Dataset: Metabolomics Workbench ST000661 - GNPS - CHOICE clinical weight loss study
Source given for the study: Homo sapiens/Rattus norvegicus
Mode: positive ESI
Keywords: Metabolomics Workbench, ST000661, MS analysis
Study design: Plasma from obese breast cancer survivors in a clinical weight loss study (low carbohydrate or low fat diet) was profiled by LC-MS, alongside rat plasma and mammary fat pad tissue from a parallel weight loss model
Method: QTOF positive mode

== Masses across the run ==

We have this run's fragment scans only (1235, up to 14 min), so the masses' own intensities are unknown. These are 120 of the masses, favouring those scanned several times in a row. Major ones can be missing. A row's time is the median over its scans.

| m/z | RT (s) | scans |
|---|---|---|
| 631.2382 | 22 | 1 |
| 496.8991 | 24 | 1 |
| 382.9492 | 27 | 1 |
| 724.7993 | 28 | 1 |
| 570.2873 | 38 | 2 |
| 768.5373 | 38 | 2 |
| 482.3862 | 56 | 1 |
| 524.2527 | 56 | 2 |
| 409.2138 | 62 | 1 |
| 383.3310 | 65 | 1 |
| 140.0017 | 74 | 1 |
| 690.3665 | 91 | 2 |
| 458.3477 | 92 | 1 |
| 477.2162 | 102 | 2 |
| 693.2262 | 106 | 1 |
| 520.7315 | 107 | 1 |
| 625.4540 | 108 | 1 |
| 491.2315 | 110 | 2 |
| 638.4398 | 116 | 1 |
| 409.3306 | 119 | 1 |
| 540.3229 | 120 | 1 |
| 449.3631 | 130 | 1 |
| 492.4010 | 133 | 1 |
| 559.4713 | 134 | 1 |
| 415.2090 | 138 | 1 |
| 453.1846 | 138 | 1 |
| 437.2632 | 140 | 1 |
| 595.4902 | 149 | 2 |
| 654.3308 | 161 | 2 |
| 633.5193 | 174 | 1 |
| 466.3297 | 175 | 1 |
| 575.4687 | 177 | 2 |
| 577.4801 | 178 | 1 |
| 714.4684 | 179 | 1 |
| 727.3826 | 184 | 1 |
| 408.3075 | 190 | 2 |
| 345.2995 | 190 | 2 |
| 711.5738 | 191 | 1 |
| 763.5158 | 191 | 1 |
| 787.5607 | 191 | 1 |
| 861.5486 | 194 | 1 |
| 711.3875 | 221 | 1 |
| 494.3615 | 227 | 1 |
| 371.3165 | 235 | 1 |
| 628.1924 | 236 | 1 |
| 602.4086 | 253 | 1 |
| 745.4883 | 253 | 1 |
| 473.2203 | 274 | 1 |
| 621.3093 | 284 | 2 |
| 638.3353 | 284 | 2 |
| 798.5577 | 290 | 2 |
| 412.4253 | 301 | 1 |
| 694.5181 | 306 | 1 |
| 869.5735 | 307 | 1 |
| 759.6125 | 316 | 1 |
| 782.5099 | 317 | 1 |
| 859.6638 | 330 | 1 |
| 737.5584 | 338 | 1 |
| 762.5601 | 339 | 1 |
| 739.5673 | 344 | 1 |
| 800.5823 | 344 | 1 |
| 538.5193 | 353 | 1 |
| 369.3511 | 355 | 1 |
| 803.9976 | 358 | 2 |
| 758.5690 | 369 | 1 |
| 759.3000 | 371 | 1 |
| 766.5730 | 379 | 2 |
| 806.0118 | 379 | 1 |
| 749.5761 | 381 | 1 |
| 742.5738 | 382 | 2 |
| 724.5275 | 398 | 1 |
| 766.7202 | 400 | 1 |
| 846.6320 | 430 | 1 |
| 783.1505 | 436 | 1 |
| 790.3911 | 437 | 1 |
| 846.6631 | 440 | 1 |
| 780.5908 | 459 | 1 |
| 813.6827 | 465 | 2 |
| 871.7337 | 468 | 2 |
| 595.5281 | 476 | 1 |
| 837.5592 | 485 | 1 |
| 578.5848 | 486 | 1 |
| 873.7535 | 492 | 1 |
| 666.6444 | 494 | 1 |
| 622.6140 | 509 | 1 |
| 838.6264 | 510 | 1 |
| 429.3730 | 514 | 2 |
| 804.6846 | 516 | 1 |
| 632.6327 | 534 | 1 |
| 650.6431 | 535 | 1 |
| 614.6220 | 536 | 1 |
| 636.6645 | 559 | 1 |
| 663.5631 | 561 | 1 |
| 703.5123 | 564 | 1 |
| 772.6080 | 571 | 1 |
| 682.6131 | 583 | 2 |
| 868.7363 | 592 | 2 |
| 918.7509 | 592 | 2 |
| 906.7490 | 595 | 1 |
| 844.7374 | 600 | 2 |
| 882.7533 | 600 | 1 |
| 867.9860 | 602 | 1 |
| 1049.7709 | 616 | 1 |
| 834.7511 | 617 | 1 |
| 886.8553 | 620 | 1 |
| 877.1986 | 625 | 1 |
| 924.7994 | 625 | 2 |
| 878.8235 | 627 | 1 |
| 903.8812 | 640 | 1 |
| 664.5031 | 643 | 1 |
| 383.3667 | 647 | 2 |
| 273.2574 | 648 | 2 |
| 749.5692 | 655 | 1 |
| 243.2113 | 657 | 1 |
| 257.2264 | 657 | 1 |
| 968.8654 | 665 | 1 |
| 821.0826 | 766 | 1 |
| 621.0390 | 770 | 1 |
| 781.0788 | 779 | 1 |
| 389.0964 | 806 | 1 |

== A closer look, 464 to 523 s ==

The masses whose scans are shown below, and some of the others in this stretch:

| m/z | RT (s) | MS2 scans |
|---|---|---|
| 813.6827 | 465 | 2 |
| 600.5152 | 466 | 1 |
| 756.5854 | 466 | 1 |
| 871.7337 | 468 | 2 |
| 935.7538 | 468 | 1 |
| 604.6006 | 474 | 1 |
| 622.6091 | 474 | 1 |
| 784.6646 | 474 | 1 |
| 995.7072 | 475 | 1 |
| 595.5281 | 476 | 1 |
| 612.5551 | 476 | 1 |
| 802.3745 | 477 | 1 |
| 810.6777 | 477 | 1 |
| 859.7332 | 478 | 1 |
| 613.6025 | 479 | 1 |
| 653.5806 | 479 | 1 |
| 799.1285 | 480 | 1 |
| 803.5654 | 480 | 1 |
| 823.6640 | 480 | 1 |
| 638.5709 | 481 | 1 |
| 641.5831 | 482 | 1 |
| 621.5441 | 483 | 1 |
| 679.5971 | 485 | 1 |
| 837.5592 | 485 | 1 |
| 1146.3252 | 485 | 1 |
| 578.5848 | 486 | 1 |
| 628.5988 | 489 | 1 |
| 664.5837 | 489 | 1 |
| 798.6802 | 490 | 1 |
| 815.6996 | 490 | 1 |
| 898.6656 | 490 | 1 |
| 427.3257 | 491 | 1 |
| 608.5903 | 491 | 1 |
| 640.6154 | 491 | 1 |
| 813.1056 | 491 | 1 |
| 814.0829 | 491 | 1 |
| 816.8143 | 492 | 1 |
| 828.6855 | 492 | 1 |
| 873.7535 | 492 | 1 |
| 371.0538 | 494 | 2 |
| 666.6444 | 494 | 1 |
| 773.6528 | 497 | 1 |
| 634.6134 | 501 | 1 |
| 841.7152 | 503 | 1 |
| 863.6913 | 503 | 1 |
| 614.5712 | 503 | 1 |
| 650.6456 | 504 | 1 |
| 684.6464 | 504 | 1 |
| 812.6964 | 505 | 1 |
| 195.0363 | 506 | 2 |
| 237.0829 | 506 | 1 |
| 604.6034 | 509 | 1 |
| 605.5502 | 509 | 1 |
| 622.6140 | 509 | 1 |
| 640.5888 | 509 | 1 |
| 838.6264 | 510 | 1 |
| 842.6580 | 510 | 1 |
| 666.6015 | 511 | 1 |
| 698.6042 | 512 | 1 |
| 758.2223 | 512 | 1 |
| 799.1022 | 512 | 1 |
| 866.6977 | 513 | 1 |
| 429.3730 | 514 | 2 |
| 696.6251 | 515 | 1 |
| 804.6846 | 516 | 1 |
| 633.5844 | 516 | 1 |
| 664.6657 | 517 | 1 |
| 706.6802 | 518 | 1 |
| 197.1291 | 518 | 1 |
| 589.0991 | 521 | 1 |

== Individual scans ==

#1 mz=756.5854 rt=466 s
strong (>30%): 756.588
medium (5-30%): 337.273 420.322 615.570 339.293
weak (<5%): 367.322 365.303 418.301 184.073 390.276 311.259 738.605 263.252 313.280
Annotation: The ion is C43H83NO7P+. (p = 0.99).
Assigned peaks:
  184.073 = C5H15NO4P+
  311.259 = C19H35O3+
  337.273 = C21H37O3+
  339.293 = C24H37N+•
  367.322 = C23H43O3+
  390.276 = C20H41NO4P+
  420.322 = C26H44O4+•
  615.570 = C41H75O3+
  756.588 = C43H83NO7P+ precursor

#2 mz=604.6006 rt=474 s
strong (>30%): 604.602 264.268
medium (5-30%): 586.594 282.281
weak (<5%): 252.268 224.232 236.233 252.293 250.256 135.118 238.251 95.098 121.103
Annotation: The ion is C40H78NO2+. (p = 1.00).
Assigned peaks:
  252.268 = C17H34N+
  264.268 = C18H34N+
  282.281 = C18H36NO+
  586.594 = C40H76NO+ loss of H2O
  604.602 = C40H78NO2+ precursor

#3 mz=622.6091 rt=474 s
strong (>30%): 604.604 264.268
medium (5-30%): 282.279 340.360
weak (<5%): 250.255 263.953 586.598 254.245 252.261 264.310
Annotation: [M+H]+ of Cer 18:1;O2/22:0, C40H79NO3 (rule-based lipid annotation). Double-bond positions are not determined.
Assigned peaks:
  282.279 = C18H36NO+
  340.360 = C22H46NO+
  604.604 = C40H78NO2+ loss of H2O

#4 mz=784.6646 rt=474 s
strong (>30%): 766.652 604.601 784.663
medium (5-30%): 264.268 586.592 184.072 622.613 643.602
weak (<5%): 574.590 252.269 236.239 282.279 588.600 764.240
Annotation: The ion is C46H90NO8+. A better scan would help confirm this.

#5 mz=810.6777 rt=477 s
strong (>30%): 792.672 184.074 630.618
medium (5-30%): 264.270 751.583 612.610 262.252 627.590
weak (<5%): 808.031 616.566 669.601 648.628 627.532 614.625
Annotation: Mass differences fit H2O to 792.672, C6H12O6 to 630.618.

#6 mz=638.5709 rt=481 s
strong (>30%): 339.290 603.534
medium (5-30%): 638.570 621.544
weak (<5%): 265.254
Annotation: Likely formula C39H72O5 ([M+NH4]+, ion C39H76NO5+). (p = 1.00). Class: Glycerolipids.
Assigned peaks:
  339.290 = C21H39O3+
  603.534 = C39H71O4+ loss of H2O + NH3
  621.544 = C39H73O5+ loss of NH3
  638.570 = C39H76NO5+ precursor

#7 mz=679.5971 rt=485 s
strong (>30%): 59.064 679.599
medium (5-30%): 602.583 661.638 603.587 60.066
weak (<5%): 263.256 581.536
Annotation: The ion is C41H79N2O5+. Another ion of the same compound would help confirm this.

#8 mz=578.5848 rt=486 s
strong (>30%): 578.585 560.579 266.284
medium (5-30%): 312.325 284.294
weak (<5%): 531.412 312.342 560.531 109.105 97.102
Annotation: The ion is C38H76NO2+. (p = 1.00).
Assigned peaks:
  266.284 = C18H36N+
  284.294 = C18H38NO+
  560.579 = C38H74NO+ loss of H2O
  578.585 = C38H76NO2+ precursor

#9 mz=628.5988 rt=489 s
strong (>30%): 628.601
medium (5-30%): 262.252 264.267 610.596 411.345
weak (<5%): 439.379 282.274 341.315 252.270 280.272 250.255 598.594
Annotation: The ion is C42H78NO2+. A better scan would help confirm this.

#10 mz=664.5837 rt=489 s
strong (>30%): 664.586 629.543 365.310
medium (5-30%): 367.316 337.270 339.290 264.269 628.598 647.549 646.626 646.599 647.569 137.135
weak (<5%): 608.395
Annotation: The ion is C41H78NO5+. A better scan would help confirm this.

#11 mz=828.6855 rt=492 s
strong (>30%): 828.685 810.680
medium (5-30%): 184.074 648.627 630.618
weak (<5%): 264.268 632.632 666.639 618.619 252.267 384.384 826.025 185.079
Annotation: Formula C48H93NO9 ([M+H]+), rings plus double bonds: 3. No structure assigned.
Assigned peaks:
  264.268 = C18H34N+
  618.619 = C41H80NO2+
  630.618 = C42H80NO2+
  632.632 = C42H82NO2+
  648.627 = C42H82NO3+
  666.639 = C42H84NO4+
  810.680 = C48H92NO8+ loss of H2O

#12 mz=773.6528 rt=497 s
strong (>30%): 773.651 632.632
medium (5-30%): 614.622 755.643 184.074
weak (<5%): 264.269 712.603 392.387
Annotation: The ion is C44H90N2O6P+. (p = 1.00).
Assigned peaks:
  184.074 = C5H15NO4P+
  264.269 = C18H34N+
  614.622 = C42H80NO+
  632.632 = C42H82NO2+
  712.603 = C42H83NO5P+ loss of C2H7NO
  755.643 = C44H88N2O5P+ loss of H2O
  773.651 = C44H90N2O6P+ precursor

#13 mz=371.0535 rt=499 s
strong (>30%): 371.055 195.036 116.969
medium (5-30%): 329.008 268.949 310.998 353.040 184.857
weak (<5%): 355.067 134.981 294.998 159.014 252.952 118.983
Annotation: Reads as metal adduct ion. (p = 0.78)

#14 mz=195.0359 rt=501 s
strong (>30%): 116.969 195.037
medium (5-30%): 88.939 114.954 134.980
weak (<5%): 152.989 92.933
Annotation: Reads as inorganic or metal-containing ion. (p = 0.80)

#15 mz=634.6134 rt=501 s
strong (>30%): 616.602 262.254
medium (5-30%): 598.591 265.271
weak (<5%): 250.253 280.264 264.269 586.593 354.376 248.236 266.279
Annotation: Likely formula C41H79NO3 ([M+H]+, ion C41H80NO3+). (p = 0.99).
Assigned peaks:
  250.253 = C17H32N+
  262.254 = C18H32N+
  264.269 = C18H34N+
  280.264 = C18H34NO+
  598.591 = C41H76NO+ loss of 2 H2O
  616.602 = C41H78NO2+ loss of H2O

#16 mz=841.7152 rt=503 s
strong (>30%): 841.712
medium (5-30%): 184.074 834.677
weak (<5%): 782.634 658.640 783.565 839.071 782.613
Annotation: sphingomyelin; SM 44:2;O2; C49H97N2O6P; [M+H]+.
Assigned peaks:
  184.074 = C5H15NO4P+
  841.712 = C49H98N2O6P+ precursor

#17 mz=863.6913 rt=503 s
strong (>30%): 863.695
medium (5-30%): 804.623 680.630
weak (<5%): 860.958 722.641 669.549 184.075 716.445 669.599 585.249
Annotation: Appears at about the same time as scan 16, and together they fit one molecule, C49H97N2O6P, as [M+H]+ there and [M+Na]+ here. That would make the ion C49H97N2NaO6P+.
Assigned peaks:
  184.075 = C12H10NO+
  804.623 = C46H88NNaO6P+ loss of C3H9N
  863.695 = C49H97N2NaO6P+ precursor

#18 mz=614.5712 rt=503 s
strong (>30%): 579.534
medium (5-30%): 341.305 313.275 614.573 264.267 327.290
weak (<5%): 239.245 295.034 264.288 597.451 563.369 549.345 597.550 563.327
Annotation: [M+NH4]+ of DG 16:0_18:0, C37H72O5 (rule-based lipid annotation).
Assigned peaks:
  313.275 = C19H37O3+
  327.290 = C20H39O3+
  341.305 = C21H41O3+
  579.534 = C37H71O4+ loss of H2O + NH3
  614.573 = C37H76NO5+ precursor

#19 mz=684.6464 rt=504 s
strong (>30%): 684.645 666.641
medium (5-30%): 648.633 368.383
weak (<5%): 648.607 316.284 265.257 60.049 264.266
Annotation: Mass differences fit H2O to 666.641. Tentative formulas, best first: C42H86NO5+ 0.51. If C42H86NO5+: peaks explained: 666.641 C42H84NO4+, 648.633 C42H82NO3+, 316.284 C18H38NO3+.

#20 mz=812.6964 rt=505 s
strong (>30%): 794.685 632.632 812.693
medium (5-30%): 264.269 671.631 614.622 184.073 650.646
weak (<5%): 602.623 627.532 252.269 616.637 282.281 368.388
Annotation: Likely formula C48H93NO8 ([M+H]+, ion C48H94NO8+). (p = 1.00).
Assigned peaks:
  264.269 = C18H34N+
  614.622 = C42H80NO+
  650.646 = C42H84NO3+
  794.685 = C48H92NO7+ loss of H2O
  812.693 = C48H94NO8+ precursor

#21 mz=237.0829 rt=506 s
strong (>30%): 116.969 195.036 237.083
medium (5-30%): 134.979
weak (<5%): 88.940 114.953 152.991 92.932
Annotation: Reads as inorganic or metal-containing ion. (p = 0.93)

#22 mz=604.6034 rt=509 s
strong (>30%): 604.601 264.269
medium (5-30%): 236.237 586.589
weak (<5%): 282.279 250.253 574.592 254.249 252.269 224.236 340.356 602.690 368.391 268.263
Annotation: The ion is C40H78NO2+. (p = 0.99).
Assigned peaks:
  224.236 = C15H30N+
  236.237 = C16H30N+
  250.253 = C17H32N+
  252.269 = C17H34N+
  254.249 = C16H32NO+
  264.269 = C18H34N+
  282.279 = C18H36NO+
  574.592 = C39H76NO+ loss of CH2O
  604.601 = C40H78NO2+ precursor

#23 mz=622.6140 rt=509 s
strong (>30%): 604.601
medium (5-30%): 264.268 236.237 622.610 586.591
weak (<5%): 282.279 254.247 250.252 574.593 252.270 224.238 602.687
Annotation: A weak lead: Cer 40:1;O2, C40H79NO3, [M+H]+. (p = 0.52).
Assigned peaks:
  236.237 = C16H30N+
  264.268 = C18H34N+
  282.279 = C18H36NO+
  586.591 = C40H76NO+ loss of 2 H2O
  604.601 = C40H78NO2+ loss of H2O
  622.610 = C40H80NO3+ precursor

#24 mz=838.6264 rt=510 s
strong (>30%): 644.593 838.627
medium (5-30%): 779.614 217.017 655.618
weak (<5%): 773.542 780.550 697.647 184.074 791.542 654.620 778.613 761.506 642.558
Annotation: Probably PC 38:1, C46H90NO8P, as [M+Na]+. Another ion of the same compound would help confirm this. (p = 0.81).
Assigned peaks:
  655.618 = C41H84O3P+
  838.627 = C46H90NNaO8P+ precursor

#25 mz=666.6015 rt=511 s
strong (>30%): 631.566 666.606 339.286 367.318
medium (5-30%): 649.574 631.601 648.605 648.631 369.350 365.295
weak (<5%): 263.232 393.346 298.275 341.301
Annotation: The ion is C41H80NO5+. A better scan would help confirm this.

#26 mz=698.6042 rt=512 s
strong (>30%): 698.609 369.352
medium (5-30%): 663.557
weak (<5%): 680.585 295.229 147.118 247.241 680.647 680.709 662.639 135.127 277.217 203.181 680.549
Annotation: Likely formula C45H76O4 ([M+NH4]+, ion C45H80NO4+). (p = 0.93).
Assigned peaks:
  147.118 = C11H15+
  277.217 = C18H29O2+
  295.229 = C18H31O3+
  369.352 = C27H45+
  698.609 = C45H80NO4+ precursor

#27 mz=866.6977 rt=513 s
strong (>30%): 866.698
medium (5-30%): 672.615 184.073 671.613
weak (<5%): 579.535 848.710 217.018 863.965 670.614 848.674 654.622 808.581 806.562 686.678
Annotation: Level 4: C51H97NO7P+.
Assigned peaks:
  184.073 = C5H15NO4P+
  579.535 = C37H71O4+
  654.622 = C44H80NO2+
  670.614 = C44H80NO3+
  866.698 = C51H97NO7P+ precursor

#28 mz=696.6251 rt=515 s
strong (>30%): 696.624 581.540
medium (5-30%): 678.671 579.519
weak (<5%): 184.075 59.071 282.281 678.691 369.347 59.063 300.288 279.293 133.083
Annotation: The ion is C44H83NNaO3+. Another ion of the same compound would help confirm this.

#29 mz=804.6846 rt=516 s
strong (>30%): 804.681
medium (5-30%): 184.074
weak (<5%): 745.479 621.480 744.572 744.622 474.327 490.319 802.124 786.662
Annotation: ether phosphatidylcholine; PC O-38:0; C46H94NO7P; [M+H]+.
Assigned peaks:
  184.074 = C5H15NO4P+
  804.681 = C46H95NO7P+ precursor

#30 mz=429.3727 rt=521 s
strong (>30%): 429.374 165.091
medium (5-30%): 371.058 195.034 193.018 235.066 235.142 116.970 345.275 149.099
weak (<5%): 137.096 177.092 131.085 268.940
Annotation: The ion is C29H49O2+. A better scan would help confirm this.

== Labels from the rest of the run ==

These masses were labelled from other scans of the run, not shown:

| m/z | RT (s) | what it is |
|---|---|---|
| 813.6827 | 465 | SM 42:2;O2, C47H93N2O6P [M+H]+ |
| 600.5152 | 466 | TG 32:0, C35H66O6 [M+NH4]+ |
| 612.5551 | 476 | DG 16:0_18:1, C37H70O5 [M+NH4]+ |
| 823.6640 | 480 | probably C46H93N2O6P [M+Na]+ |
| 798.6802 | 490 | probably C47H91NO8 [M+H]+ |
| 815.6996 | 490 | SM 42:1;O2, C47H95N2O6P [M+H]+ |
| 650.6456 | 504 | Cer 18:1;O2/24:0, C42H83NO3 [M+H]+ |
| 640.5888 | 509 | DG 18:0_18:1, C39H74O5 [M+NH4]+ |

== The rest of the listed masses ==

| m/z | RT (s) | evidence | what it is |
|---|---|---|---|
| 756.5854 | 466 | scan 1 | C43H83NO7P+ |
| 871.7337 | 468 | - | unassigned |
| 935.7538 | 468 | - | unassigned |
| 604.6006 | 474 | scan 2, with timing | probably [M+H-H2O]+ of the molecule that gives 622.6091 (Cer 18:1;O2/22:0) |
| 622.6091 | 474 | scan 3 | Cer 18:1;O2/22:0, C40H79NO3 [M+H]+ |
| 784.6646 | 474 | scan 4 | probably C46H90NO8+ |
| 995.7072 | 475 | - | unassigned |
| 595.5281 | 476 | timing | probably [M+H]+ of the molecule that gives 612.5551 (DG 16:0_18:1) |
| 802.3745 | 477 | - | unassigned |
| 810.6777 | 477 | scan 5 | unassigned |
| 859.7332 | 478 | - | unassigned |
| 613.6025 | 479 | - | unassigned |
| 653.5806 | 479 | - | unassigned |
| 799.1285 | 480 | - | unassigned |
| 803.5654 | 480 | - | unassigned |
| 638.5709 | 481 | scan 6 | probably C39H72O5 [M+NH4]+ |
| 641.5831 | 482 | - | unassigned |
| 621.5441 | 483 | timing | probably [M+H]+ of the molecule that gives 638.5709 (C39H72O5) |
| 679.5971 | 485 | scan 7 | probably C41H79N2O5+ |
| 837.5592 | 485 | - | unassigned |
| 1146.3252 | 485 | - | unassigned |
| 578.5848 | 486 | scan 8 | C38H76NO2+ |
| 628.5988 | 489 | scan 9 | probably C42H78NO2+ |
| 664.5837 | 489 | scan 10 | probably C41H78NO5+ |
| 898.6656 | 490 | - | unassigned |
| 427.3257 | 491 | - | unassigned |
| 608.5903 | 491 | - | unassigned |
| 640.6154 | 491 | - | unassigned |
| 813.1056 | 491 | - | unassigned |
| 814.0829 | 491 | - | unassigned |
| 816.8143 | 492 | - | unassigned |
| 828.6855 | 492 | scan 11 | probably C48H93NO9 [M+H]+ |
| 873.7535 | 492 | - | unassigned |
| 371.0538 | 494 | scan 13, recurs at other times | probably a metal adduct ion (perhaps background, or a peak's tail) |
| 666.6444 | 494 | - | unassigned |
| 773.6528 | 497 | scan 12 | C44H90N2O6P+ |
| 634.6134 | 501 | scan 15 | probably C41H79NO3 [M+H]+ |
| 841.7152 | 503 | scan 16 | SM 44:2;O2, C49H97N2O6P [M+H]+ |
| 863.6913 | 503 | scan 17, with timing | probably [M+Na]+ of the molecule that gives 841.7152 (SM 44:2;O2) |
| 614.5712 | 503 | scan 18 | DG 16:0_18:0, C37H72O5 [M+NH4]+ |
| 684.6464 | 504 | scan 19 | unassigned |
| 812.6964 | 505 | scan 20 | probably C48H93NO8 [M+H]+ |
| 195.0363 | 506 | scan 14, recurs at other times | probably an inorganic or metal-containing ion (perhaps background, or a peak's tail) |
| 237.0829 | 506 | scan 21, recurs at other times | probably an inorganic or metal-containing ion (perhaps background, or a peak's tail) |
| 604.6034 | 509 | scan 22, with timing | probably [M+H-H2O]+ of the molecule that gives 622.6140 (tentatively Cer 40:1;O2) |
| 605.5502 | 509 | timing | probably [M+H-H2O]+ of the molecule that gives 640.5888 (DG 18:0_18:1) |
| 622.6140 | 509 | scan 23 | tentatively Cer 40:1;O2, C40H79NO3 [M+H]+ |
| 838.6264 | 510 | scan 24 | likely PC 38:1, C46H90NO8P [M+Na]+ |
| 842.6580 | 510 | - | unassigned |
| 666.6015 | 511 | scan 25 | probably C41H80NO5+ |
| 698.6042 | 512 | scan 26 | probably C45H76O4 [M+NH4]+ |
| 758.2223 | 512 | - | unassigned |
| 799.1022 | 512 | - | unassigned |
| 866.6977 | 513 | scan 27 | C51H97NO7P+ |
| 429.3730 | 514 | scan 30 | probably C29H49O2+ |
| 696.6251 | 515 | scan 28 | probably C44H83NNaO3+ |
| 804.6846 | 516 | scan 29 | PC O-38:0, C46H94NO7P [M+H]+ |
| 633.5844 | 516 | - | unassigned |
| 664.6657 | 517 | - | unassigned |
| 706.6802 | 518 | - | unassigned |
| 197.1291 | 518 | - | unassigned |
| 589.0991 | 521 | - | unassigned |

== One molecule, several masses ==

- At 474 s, 2 masses probably come from one molecule, Cer 18:1;O2/22:0 (C40H79NO3): 622.6091 [M+H]+ and 604.6006 [M+H-H2O]+.
- At 476 s, 2 masses probably come from one molecule, DG 16:0_18:1 (C37H70O5): 612.5551 [M+NH4]+ and 595.5281 [M+H]+.
- At 481 s, 2 masses probably come from one molecule, C39H72O5: 638.5709 [M+NH4]+ and 621.5441 [M+H]+.
- At 503 s, 2 masses probably come from one molecule, SM 44:2;O2 (C49H97N2O6P): 841.7152 [M+H]+ and 863.6913 [M+Na]+.
- At 509 s, 2 masses probably come from one molecule, tentatively Cer 40:1;O2 (C40H79NO3): 622.6140 [M+H]+ and 604.6034 [M+H-H2O]+.
- At 509 s, 2 masses probably come from one molecule, DG 18:0_18:1 (C39H74O5): 640.5888 [M+NH4]+ and 605.5502 [M+H-H2O]+.